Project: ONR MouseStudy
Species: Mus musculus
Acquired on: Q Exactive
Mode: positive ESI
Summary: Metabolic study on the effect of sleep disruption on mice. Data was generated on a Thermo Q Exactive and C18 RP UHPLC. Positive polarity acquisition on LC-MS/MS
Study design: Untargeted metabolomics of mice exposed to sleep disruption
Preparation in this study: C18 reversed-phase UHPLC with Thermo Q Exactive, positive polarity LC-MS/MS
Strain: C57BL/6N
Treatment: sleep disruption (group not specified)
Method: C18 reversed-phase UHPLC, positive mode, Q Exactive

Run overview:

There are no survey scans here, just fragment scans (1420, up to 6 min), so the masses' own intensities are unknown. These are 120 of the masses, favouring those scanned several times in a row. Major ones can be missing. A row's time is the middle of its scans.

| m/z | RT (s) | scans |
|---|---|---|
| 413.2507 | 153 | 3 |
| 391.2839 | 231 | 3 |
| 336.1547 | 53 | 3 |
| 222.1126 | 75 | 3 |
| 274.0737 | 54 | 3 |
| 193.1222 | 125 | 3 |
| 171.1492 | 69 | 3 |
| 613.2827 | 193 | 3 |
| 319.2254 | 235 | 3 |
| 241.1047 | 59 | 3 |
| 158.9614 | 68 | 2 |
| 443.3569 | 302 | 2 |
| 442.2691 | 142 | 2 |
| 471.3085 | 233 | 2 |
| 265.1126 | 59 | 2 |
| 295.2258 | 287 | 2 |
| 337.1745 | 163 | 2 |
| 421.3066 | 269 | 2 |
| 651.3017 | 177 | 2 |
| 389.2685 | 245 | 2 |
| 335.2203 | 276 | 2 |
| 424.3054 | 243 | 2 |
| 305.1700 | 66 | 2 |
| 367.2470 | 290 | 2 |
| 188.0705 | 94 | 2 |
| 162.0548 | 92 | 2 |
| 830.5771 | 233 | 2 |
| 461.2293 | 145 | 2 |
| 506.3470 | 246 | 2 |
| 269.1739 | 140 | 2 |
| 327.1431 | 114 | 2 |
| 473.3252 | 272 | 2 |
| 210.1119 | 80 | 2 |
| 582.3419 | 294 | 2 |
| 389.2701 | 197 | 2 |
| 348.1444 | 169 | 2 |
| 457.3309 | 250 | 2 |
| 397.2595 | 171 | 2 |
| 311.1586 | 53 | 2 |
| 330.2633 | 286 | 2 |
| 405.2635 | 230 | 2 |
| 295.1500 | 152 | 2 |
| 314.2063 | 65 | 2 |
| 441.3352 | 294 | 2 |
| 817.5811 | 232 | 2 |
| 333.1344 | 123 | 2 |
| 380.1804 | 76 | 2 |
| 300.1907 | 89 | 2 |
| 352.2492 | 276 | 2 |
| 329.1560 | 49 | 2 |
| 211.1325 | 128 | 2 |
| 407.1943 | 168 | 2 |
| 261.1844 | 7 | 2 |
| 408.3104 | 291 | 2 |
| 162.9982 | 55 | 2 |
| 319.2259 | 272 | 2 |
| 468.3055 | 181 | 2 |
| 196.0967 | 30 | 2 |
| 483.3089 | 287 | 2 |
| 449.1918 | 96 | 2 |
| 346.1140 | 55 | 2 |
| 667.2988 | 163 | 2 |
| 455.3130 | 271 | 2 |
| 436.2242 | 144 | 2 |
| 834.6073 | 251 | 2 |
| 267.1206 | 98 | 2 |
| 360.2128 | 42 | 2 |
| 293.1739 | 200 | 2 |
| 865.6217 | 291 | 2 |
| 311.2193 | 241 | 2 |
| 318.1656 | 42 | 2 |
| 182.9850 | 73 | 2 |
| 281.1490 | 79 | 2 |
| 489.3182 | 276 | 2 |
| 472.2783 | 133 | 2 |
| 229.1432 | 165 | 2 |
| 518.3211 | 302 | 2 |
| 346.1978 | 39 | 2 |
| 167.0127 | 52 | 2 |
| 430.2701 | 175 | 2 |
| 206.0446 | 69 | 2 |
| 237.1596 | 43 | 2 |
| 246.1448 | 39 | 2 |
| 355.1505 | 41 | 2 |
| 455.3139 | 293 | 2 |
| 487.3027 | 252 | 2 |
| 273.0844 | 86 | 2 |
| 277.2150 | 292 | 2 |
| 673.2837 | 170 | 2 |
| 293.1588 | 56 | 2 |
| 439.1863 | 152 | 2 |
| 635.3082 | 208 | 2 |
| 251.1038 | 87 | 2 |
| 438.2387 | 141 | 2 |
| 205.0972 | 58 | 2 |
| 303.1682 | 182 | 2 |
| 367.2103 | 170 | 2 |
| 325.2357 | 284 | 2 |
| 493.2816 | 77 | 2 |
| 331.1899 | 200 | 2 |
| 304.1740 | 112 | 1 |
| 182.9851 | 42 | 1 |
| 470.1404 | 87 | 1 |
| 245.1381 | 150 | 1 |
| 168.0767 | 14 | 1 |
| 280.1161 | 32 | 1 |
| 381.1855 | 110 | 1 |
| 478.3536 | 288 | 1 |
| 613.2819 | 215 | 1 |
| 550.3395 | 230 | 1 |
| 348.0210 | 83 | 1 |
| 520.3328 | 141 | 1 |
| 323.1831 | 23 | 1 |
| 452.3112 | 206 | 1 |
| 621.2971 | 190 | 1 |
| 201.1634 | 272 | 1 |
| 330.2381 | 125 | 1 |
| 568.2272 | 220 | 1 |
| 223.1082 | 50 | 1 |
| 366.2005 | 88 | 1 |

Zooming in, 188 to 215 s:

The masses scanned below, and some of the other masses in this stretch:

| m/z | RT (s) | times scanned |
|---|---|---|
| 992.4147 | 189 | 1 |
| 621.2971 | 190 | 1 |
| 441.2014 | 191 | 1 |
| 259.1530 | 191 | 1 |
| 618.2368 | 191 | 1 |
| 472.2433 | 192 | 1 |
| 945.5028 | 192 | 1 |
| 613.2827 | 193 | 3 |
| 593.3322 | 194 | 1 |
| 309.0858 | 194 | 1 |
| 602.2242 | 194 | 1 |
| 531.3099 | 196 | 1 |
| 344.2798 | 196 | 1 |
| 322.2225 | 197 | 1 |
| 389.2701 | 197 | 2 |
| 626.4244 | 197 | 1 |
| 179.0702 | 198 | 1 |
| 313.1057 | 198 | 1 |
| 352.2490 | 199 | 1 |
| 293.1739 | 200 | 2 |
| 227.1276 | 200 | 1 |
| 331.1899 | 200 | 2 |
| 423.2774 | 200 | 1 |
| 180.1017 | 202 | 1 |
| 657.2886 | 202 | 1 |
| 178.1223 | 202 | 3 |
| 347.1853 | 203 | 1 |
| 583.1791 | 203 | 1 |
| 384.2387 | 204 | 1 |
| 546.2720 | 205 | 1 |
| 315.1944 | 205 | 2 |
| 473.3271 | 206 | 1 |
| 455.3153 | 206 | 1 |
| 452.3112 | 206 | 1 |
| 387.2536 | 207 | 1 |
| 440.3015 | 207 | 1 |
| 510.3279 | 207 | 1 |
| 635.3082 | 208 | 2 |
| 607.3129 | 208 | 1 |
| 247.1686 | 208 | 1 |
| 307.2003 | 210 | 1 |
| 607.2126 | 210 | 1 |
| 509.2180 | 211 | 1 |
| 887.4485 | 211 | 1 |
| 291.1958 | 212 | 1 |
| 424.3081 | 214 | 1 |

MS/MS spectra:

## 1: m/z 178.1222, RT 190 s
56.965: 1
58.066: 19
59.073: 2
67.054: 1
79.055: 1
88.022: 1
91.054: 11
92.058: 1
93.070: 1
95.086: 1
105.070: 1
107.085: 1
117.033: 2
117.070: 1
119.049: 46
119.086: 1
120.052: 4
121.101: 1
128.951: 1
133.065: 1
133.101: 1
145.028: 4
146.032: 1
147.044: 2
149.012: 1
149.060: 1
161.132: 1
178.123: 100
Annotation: The ion is C11H16NO+. Estimated probability 1.00.
Peaks: m/z 58.066 C3H8N+ | m/z 91.054 C7H7+ (C4H9NO lost) | m/z 119.049 C8H7O+ (C3H9N lost) | m/z 178.123 C11H16NO+ (precursor)
Chance of each structure for C11H16NO [M]+: (2-formylphenyl)methyl-trimethylazanium, C[N+](C)(C)Cc1ccccc1C=O, p=16% | trimethyl(phenacyl)azanium, C[N+](C)(C)CC(=O)c1ccccc1, p=9% | (3-formylphenyl)methyl-trimethylazanium, C[N+](C)(C)Cc1cccc(C=O)c1, p=6% | not listed, p=69%

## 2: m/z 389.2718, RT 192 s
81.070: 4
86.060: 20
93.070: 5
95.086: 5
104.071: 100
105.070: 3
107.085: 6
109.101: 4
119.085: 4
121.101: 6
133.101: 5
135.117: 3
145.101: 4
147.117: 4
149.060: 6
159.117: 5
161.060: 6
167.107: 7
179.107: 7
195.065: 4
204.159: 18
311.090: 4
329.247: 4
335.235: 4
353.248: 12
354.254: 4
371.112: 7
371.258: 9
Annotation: Low-mass fragments fit 107.085 C8H11+, 104.071 C4H10NO2+, 86.060 C4H8NO+.

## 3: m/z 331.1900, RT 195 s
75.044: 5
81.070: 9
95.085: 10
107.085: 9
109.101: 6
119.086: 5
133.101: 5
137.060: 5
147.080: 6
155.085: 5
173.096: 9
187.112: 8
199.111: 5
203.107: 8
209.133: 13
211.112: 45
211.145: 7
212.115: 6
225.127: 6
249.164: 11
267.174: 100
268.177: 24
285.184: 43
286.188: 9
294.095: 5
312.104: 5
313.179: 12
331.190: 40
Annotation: Tentatively 15-Hydroxy-7-oxodehydroabietic acid, CC(C)(O)c1ccc2c(c1)C(=O)CC1C(C)(C(=O)O)CCCC21C or a related isomer (C20H26O4, [M+H]+). Estimated probability 0.66.
Peaks: m/z 75.044 C3H7O2+ | m/z 81.070 C6H9+ | m/z 95.085 C7H11+ | m/z 107.085 C8H11+ | m/z 109.101 C8H13+ | m/z 119.086 C9H11+ | m/z 133.101 C10H13+ | m/z 137.060 C8H9O2+ | m/z 147.080 C10H11O+ | m/z 155.085 C12H11+ | m/z 173.096 C12H13O+ | m/z 187.112 C13H15O+ | m/z 199.111 C14H15O+ | m/z 203.107 C13H15O2+ | m/z 209.133 C16H17+ | m/z 211.112 C15H15O+ | m/z 225.127 C16H17O+ | m/z 249.164 C19H21+ | m/z 267.174 C19H23O+ (CH2O2 + H2O lost) | m/z 285.184 C19H25O2+ (CH2O2 lost) | m/z 313.179 C20H25O3+ (H2O lost) | m/z 331.190 C20H27O4+ (precursor)
Chance of each structure for C20H26O4 [M+H]+: 15-Hydroxy-7-oxodehydroabietic acid, CC(C)(O)c1ccc2c(c1)C(=O)CC1C(C)(C(=O)O)CCCC21C, p=24% | C=C(CO)c1ccc2c(c1)C(O)CC1C(C)(C(=O)O)CCCC21C, p=12% | not listed, p=64%

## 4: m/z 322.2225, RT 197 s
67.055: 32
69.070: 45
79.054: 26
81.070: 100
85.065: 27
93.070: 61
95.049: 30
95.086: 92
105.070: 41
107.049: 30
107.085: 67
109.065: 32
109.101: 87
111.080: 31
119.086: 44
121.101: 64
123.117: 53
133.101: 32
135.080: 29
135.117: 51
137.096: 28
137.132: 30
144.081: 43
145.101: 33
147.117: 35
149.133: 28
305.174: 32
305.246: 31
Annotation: Low-mass fragments fit 119.086 C9H11+, 109.101 C8H13+, 107.085 C8H11+, 105.070 C8H9+, 95.086 C7H11+, 93.070 C7H9+, 81.070 C6H9+, 79.054 C6H7+, 69.070 C5H9+, 67.055 C5H7+. Tentative formulas, best first: C15H32NO6+ 0.39.

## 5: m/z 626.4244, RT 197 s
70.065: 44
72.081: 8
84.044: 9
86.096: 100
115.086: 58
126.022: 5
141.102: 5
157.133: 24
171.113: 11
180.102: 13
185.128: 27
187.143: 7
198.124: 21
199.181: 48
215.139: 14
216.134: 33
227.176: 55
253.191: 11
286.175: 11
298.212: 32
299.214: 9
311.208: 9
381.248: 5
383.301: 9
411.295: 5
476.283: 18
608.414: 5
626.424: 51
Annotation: Ion C30H56N7O7+, likely [M+H]+ of C30H55N7O7; structure open. Estimated probability 0.98.
Peaks: m/z 70.065 C4H8N+ | m/z 72.081 C4H10N+ | m/z 84.044 C4H6NO+ | m/z 86.096 C5H12N+ | m/z 115.086 C5H11N2O+ | m/z 141.102 C7H13N2O+ | m/z 157.133 C8H17N2O+ | m/z 171.113 C8H15N2O2+ | m/z 180.102 C10H14NO2+ | m/z 185.128 C9H17N2O2+ | m/z 187.143 C9H19N2O2+ | m/z 198.124 C9H16N3O2+ | m/z 199.181 C11H23N2O+ | m/z 215.139 C10H19N2O3+ | m/z 216.134 C9H18N3O3+ | m/z 227.176 C12H23N2O2+ | m/z 253.191 C14H25N2O2+ | m/z 286.175 C13H24N3O4+ | m/z 298.212 C15H28N3O3+ | m/z 383.301 C20H39N4O3+ | m/z 411.295 C21H39N4O4+ | m/z 476.283 C19H38N7O7+ | m/z 608.414 C30H54N7O6+ (H2O lost) | m/z 626.424 C30H56N7O7+ (precursor)

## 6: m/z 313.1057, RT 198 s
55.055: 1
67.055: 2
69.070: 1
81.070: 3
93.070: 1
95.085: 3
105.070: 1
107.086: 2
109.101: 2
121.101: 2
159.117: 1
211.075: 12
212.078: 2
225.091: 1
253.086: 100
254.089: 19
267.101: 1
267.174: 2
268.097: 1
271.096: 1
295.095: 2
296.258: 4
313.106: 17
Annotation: Ion formula probably C18H17O5+. Estimated probability 0.63.
Peaks: m/z 211.075 C14H11O2+ | m/z 253.086 C16H13O3+ (C2H4O2 lost) | m/z 313.106 C18H17O5+ (precursor)
Chance of each structure for C18H16O5 [M+H]+: Combretastatin D-1, O=C1CCc2ccc(O)c(c2)Oc2ccc(cc2)C2OC2CO1, p=26% | O=C1CCc2ccc(O)c(c2)Oc2cccc(c2)C2OC2CO1, p=4% | not listed, p=70%

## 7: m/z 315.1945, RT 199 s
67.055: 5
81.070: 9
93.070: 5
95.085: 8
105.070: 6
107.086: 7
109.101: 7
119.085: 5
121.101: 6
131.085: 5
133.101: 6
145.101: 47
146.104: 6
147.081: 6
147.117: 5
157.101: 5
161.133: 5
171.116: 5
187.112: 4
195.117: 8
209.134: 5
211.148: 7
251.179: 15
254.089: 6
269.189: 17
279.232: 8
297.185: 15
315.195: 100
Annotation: The ion is C20H27O3+. Estimated probability 1.00.
Peaks: m/z 67.055 C5H7+ | m/z 81.070 C6H9+ | m/z 93.070 C7H9+ | m/z 95.085 C7H11+ | m/z 105.070 C8H9+ | m/z 107.086 C8H11+ | m/z 109.101 C8H13+ | m/z 119.085 C9H11+ | m/z 131.085 C10H11+ | m/z 133.101 C10H13+ | m/z 145.101 C11H13+ | m/z 147.081 C10H11O+ | m/z 147.117 C11H15+ | m/z 157.101 C12H13+ | m/z 161.133 C12H17+ | m/z 171.116 C13H15+ | m/z 187.112 C13H15O+ | m/z 195.117 C15H15+ | m/z 211.148 C16H19+ | m/z 251.179 C19H23+ (CH2O2 + H2O lost) | m/z 269.189 C19H25O+ (CH2O2 lost) | m/z 297.185 C20H25O2+ (H2O lost) | m/z 315.195 C20H27O3+ (precursor)

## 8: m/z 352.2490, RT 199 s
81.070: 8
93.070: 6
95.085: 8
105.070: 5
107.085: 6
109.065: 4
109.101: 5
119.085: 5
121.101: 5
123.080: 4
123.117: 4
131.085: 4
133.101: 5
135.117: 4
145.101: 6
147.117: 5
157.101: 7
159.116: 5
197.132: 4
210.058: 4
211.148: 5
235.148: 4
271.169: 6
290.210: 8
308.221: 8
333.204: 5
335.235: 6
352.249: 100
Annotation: Ion formula probably C20H34NO4+. Estimated probability 0.80.
Peaks: m/z 81.070 C6H9+ | m/z 93.070 C7H9+ | m/z 95.085 C7H11+ | m/z 105.070 C8H9+ | m/z 107.085 C8H11+ | m/z 109.065 C7H9O+ | m/z 109.101 C8H13+ | m/z 119.085 C9H11+ | m/z 123.080 C8H11O+ | m/z 123.117 C9H15+ | m/z 131.085 C10H11+ | m/z 133.101 C10H13+ | m/z 135.117 C10H15+ | m/z 145.101 C11H13+ | m/z 147.117 C11H15+ | m/z 157.101 C12H13+ | m/z 159.116 C12H15+ | m/z 235.148 C18H19+ | m/z 271.169 C18H23O2+ | m/z 290.210 C18H28NO2+ (C2H6O2 lost) | m/z 308.221 C18H30NO3+ (C2H4O lost) | m/z 352.249 C20H34NO4+ (precursor)

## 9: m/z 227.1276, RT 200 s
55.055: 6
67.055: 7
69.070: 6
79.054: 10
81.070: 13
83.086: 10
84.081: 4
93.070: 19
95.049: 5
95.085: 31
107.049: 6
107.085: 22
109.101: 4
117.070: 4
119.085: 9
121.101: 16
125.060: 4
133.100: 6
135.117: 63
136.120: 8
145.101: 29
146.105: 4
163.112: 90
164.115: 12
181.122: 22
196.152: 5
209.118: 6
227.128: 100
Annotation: Ion C12H19O4+, likely [M+H]+ of C12H18O4; structure open. Estimated probability 0.92.
Peaks: m/z 55.055 C4H7+ | m/z 67.055 C5H7+ | m/z 69.070 C5H9+ | m/z 79.054 C6H7+ | m/z 81.070 C6H9+ | m/z 83.086 C6H11+ | m/z 93.070 C7H9+ | m/z 95.049 C6H7O+ | m/z 95.085 C7H11+ | m/z 107.049 C7H7O+ | m/z 107.085 C8H11+ | m/z 109.101 C8H13+ | m/z 117.070 C9H9+ | m/z 119.085 C9H11+ | m/z 125.060 C7H9O2+ | m/z 133.100 C10H13+ (C2H6O4 lost) | m/z 135.117 C10H15+ (C2H4O4 lost) | m/z 145.101 C11H13+ | m/z 163.112 C11H15O+ (CH2O2 + H2O lost) | m/z 181.122 C11H17O2+ (CH2O2 lost) | m/z 209.118 C12H17O3+ (H2O lost) | m/z 227.128 C12H19O4+ (precursor)

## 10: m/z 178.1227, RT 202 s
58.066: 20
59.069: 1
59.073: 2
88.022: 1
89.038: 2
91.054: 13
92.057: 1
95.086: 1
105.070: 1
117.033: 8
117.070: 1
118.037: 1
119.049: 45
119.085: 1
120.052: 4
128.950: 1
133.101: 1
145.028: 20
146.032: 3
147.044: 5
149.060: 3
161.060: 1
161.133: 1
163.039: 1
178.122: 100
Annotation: Ion C11H16NO+, likely [M]+ of C11H16NO; structure open. A better scan would help confirm this. Estimated probability 0.77.
Peaks: m/z 58.066 C3H8N+ | m/z 91.054 C7H7+ (C4H9NO lost) | m/z 119.049 C8H7O+ (C3H9N lost) | m/z 178.122 C11H16NO+ (precursor)
Chance of each structure for C11H16NO [M]+: (3-formylphenyl)methyl-trimethylazanium, C[N+](C)(C)Cc1cccc(C=O)c1, p=23% | trimethyl(phenacyl)azanium, C[N+](C)(C)CC(=O)c1ccccc1, p=13% | (2-formylphenyl)methyl-trimethylazanium, C[N+](C)(C)Cc1ccccc1C=O, p=8% | (4-formylphenyl)methyl-trimethylazanium, C[N+](C)(C)Cc1ccc(C=O)cc1, p=3% | not listed, p=53%

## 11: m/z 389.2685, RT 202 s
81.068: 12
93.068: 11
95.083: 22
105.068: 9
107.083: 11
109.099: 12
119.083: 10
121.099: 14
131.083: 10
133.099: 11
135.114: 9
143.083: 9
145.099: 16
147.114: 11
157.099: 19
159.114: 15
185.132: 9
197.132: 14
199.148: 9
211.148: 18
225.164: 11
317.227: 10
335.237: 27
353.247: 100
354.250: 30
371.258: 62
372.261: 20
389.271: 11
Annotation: Ion formula probably C24H37O4+. A better scan would help confirm this. Estimated probability 0.89.
Peaks: m/z 185.132 C14H17+ | m/z 197.132 C15H17+ | m/z 199.148 C15H19+ | m/z 211.148 C16H19+ | m/z 225.164 C17H21+ | m/z 317.227 C24H29+ | m/z 335.237 C24H31O+ (3 H2O lost) | m/z 353.247 C24H33O2+ (2 H2O lost) | m/z 371.258 C24H35O3+ (H2O lost) | m/z 389.271 C24H37O4+ (precursor)

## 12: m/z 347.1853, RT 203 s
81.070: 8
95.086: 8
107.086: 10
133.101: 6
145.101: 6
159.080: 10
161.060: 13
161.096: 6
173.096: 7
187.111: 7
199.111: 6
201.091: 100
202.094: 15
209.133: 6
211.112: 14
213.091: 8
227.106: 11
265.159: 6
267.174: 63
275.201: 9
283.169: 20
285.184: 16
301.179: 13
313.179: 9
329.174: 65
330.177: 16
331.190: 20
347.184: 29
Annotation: The ion is C20H27O5+. Estimated probability 1.00.
Peaks: m/z 81.070 C6H9+ | m/z 95.086 C7H11+ | m/z 107.086 C8H11+ | m/z 133.101 C10H13+ | m/z 145.101 C11H13+ | m/z 159.080 C11H11O+ | m/z 161.060 C10H9O2+ | m/z 161.096 C11H13O+ | m/z 173.096 C12H13O+ | m/z 187.111 C13H15O+ | m/z 199.111 C14H15O+ | m/z 201.091 C13H13O2+ | m/z 209.133 C16H17+ | m/z 211.112 C15H15O+ | m/z 213.091 C14H13O2+ | m/z 227.106 C15H15O2+ | m/z 265.159 C19H21O+ | m/z 267.174 C19H23O+ (CH4O4 lost) | m/z 275.201 C18H27O2+ (C2O3 lost) | m/z 283.169 C19H23O2+ (CH2O2 + H2O lost) | m/z 285.184 C19H25O2+ (CH2O3 lost) | m/z 301.179 C19H25O3+ (CH2O2 lost) | m/z 329.174 C20H25O4+ (H2O lost) | m/z 347.184 C20H27O5+ (precursor)

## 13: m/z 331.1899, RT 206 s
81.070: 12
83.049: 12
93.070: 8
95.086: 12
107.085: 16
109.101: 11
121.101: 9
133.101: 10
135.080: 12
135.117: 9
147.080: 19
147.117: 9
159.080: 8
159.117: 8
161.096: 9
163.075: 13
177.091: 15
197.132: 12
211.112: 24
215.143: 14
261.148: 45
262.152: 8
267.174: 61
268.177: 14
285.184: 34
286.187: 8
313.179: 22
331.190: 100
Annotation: The ion is C20H27O4+. Estimated probability 1.00.
Peaks: m/z 81.070 C6H9+ | m/z 83.049 C5H7O+ | m/z 93.070 C7H9+ | m/z 95.086 C7H11+ | m/z 107.085 C8H11+ | m/z 109.101 C8H13+ | m/z 133.101 C10H13+ | m/z 135.080 C9H11O+ | m/z 135.117 C10H15+ | m/z 147.080 C10H11O+ | m/z 147.117 C11H15+ | m/z 159.080 C11H11O+ | m/z 159.117 C12H15+ | m/z 161.096 C11H13O+ | m/z 163.075 C10H11O2+ | m/z 177.091 C11H13O2+ | m/z 197.132 C15H17+ | m/z 211.112 C15H15O+ | m/z 215.143 C15H19O+ | m/z 261.148 C16H21O3+ (C4H6O lost) | m/z 267.174 C19H23O+ (CH2O2 + H2O lost) | m/z 285.184 C19H25O2+ (CH2O2 lost) | m/z 313.179 C20H25O3+ (H2O lost) | m/z 331.190 C20H27O4+ (precursor)

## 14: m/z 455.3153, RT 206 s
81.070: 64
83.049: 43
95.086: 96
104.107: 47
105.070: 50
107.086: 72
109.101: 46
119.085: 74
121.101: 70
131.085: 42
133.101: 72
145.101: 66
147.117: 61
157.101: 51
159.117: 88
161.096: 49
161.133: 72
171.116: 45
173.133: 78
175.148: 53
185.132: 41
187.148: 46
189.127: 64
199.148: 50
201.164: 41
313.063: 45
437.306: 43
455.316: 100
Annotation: The ion is C29H43O4+. Estimated probability 1.00.
Peaks: m/z 81.070 C6H9+ | m/z 83.049 C5H7O+ | m/z 95.086 C7H11+ | m/z 105.070 C8H9+ | m/z 107.086 C8H11+ | m/z 109.101 C8H13+ | m/z 119.085 C9H11+ | m/z 131.085 C10H11+ | m/z 133.101 C10H13+ | m/z 145.101 C11H13+ | m/z 147.117 C11H15+ | m/z 157.101 C12H13+ | m/z 159.117 C12H15+ | m/z 161.096 C11H13O+ | m/z 161.133 C12H17+ | m/z 171.116 C13H15+ | m/z 173.133 C13H17+ | m/z 175.148 C13H19+ | m/z 185.132 C14H17+ | m/z 187.148 C14H19+ | m/z 189.127 C13H17O+ | m/z 199.148 C15H19+ | m/z 201.164 C15H21+ | m/z 437.306 C29H41O3+ (H2O lost) | m/z 455.316 C29H43O4+ (precursor)

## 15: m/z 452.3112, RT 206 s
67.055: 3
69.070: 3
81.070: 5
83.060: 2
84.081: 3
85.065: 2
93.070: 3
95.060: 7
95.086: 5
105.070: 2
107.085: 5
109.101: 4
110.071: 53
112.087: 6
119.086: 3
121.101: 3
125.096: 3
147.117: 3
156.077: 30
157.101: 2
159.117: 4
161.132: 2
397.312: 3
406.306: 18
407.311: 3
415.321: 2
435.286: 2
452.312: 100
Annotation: Ion C24H42N3O5+, likely [M+H]+ of C24H41N3O5; structure open. Estimated probability 0.87.
Peaks: m/z 67.055 C5H7+ | m/z 69.070 C5H9+ | m/z 81.070 C6H9+ | m/z 83.060 C4H7N2+ | m/z 84.081 C5H10N+ | m/z 93.070 C7H9+ | m/z 95.060 C5H7N2+ | m/z 95.086 C7H11+ | m/z 105.070 C8H9+ | m/z 107.085 C8H11+ | m/z 109.101 C8H13+ | m/z 110.071 C5H8N3+ | m/z 112.087 C5H10N3+ | m/z 119.086 C9H11+ | m/z 125.096 C8H13O+ | m/z 147.117 C11H15+ | m/z 156.077 C6H10N3O2+ | m/z 157.101 C12H13+ | m/z 159.117 C12H15+ | m/z 161.132 C12H17+ | m/z 406.306 C23H40N3O3+ (CH2O2 lost) | m/z 435.286 C24H39N2O5+ (NH3 lost) | m/z 452.312 C24H42N3O5+ (precursor)
Chance of each structure for C24H41N3O5 [M+H]+: O=C(O)CCCCCCCCCCCCCCCCC(=O)NC(Cc1cnc[nH]1)C(=O)O (in silico), p=9% | O=C(CCCCCCCC1OC1CCCCCCCCO)NC(Cc1cnc[nH]1)C(=O)O (in silico), p=5% | not listed, p=86%

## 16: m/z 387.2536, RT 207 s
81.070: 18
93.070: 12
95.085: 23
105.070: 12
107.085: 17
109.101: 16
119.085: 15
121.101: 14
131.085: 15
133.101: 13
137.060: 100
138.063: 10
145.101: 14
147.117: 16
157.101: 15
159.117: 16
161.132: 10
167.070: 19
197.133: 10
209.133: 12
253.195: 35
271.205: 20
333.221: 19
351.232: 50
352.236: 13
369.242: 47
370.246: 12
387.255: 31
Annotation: The ion is C24H35O4+. Estimated probability 1.00. Class: Steroids and steroid derivatives.
Peaks: m/z 81.070 C6H9+ | m/z 93.070 C7H9+ | m/z 95.085 C7H11+ | m/z 105.070 C8H9+ | m/z 107.085 C8H11+ | m/z 109.101 C8H13+ | m/z 119.085 C9H11+ | m/z 131.085 C10H11+ | m/z 133.101 C10H13+ | m/z 137.060 C8H9O2+ | m/z 145.101 C11H13+ | m/z 147.117 C11H15+ | m/z 157.101 C12H13+ | m/z 159.117 C12H15+ | m/z 161.132 C12H17+ | m/z 167.070 C9H11O3+ | m/z 197.133 C15H17+ | m/z 209.133 C16H17+ | m/z 253.195 C19H25+ | m/z 271.205 C19H27O+ | m/z 333.221 C24H29O+ (3 H2O lost) | m/z 351.232 C24H31O2+ (2 H2O lost) | m/z 369.242 C24H33O3+ (H2O lost) | m/z 387.255 C24H35O4+ (precursor)

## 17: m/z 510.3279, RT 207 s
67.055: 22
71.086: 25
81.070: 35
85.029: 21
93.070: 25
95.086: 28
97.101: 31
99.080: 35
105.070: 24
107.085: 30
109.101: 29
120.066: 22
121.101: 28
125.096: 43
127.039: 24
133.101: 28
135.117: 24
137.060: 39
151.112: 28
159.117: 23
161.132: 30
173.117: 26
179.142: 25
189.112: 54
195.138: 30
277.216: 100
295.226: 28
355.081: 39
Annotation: The ion is C24H48NO10+. Estimated probability 0.90.
Peaks: m/z 67.055 C5H7+ | m/z 71.086 C5H11+ | m/z 81.070 C6H9+ | m/z 85.029 C4H5O2+ | m/z 93.070 C7H9+ | m/z 95.086 C7H11+ | m/z 97.101 C7H13+ | m/z 99.080 C6H11O+ | m/z 105.070 C8H9+ | m/z 107.085 C8H11+ | m/z 109.101 C8H13+ | m/z 125.096 C8H13O+ | m/z 127.039 C6H7O3+ | m/z 133.101 C10H13+ | m/z 135.117 C10H15+ | m/z 137.060 C8H9O2+ | m/z 151.112 C10H15O+ | m/z 159.117 C12H15+ | m/z 161.132 C12H17+ | m/z 173.117 C9H17O3+ | m/z 179.142 C12H19O+ | m/z 189.112 C9H17O4+ | m/z 195.138 C12H19O2+ | m/z 277.216 C18H29O2+

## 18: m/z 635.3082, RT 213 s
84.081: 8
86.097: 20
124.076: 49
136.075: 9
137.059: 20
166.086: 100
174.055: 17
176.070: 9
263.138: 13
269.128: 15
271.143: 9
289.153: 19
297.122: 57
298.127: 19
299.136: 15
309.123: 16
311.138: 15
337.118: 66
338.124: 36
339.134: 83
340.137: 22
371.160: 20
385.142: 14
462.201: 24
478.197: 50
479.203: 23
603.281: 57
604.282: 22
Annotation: Ion C34H43N4O8+, likely [M+H]+ of C34H42N4O8; structure open. Estimated probability 0.87.
Peaks: m/z 84.081 C5H10N+ | m/z 86.097 C5H12N+ | m/z 124.076 C7H10NO+ | m/z 136.075 C8H10NO+ | m/z 137.059 C8H9O2+ | m/z 166.086 C9H12NO2+ | m/z 174.055 C10H8NO2+ | m/z 176.070 C10H10NO2+ | m/z 263.138 C14H19N2O3+ | m/z 269.128 C16H17N2O2+ | m/z 271.143 C16H19N2O2+ | m/z 289.153 C16H21N2O3+ | m/z 297.122 C17H17N2O3+ | m/z 309.123 C18H17N2O3+ | m/z 311.138 C18H19N2O3+ | m/z 337.118 C19H17N2O4+ | m/z 338.124 C16H20NO7+ | m/z 339.134 C19H19N2O4+ | m/z 371.160 C20H23N2O5+ | m/z 462.201 C26H28N3O5+ | m/z 478.197 C26H28N3O6+ | m/z 603.281 C33H39N4O7+ (CH4O lost)
Chance of each structure for C34H42N4O8 [M+H]+: CCC1=C(C)C(Cc2[nH]c(C3c4[nH]c(CC5NC(=O)C(C)=C5CCO)c(C)c4C(=O)C3C(=O)OC)c(CCC(=O)O)c2C)NC1=O (in silico), p=12% | not listed, p=88%

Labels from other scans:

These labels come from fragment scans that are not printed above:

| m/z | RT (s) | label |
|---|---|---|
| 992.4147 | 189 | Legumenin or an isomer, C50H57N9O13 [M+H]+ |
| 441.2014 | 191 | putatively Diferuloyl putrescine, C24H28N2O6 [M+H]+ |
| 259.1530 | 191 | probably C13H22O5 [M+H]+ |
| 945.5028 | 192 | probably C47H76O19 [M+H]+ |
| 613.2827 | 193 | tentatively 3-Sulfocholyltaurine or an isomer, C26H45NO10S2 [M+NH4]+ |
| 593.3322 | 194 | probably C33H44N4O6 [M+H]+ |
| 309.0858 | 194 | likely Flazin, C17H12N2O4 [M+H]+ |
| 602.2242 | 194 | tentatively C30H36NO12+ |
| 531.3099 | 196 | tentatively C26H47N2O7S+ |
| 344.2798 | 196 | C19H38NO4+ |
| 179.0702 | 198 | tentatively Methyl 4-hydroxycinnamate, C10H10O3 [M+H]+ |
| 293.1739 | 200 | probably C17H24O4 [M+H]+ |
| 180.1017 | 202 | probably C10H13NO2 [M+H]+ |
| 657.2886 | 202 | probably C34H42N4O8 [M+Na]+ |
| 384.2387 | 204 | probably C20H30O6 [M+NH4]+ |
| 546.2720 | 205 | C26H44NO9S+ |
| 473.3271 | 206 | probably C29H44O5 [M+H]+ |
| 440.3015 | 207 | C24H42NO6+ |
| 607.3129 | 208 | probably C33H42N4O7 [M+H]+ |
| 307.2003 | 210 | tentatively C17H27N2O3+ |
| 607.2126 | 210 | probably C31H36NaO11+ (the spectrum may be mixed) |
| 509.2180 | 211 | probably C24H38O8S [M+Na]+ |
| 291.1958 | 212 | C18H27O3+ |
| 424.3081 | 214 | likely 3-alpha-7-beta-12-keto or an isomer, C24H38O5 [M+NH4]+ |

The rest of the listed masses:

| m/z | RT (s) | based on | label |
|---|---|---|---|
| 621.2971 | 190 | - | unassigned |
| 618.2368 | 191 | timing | probably [M+Na]+ of the molecule that gives 613.2827 (tentatively 3-Sulfocholyltaurine or an isomer) |
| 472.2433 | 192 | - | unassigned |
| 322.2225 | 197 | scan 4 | unassigned |
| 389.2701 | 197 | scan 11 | tentatively C24H37O4+ |
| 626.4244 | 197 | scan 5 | probably C30H55N7O7 [M+H]+ |
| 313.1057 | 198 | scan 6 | tentatively C18H17O5+ |
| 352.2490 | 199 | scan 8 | tentatively C20H34NO4+ |
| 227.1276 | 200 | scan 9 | probably C12H18O4 [M+H]+ |
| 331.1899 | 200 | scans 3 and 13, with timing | tentatively 15-Hydroxy-7-oxodehydroabietic acid or an isomer, C20H26O4 [M+H]+, though it may just be [M+H-2H2O]+ of the molecule that gives 384.2387 (C20H30O6) |
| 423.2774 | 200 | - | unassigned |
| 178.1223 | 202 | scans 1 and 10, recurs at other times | probably C11H16NO [M]+ (perhaps background, or a peak's tail) |
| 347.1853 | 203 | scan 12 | C20H27O5+ |
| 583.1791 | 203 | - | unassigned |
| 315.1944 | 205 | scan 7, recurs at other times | C20H27O3+ (perhaps background, or a peak's tail) |
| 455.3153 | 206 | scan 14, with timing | probably [M+H-H2O]+ of the molecule that gives 473.3271 (C29H44O5) |
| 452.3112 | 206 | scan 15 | probably C24H41N3O5 [M+H]+ |
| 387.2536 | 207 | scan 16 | C24H35O4+ |
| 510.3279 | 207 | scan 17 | C24H48NO10+ |
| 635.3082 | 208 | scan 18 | probably C34H42N4O8 [M+H]+ |
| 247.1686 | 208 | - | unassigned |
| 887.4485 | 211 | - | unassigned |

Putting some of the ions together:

- At 193 s, 2 masses probably come from one molecule, tentatively 3-Sulfocholyltaurine or an isomer (C26H45NO10S2): 613.2827 [M+NH4]+ and 618.2368 [M+Na]+.
- At 206 s, 2 masses probably come from one molecule, C29H44O5: 473.3271 [M+H]+ and 455.3153 [M+H-H2O]+.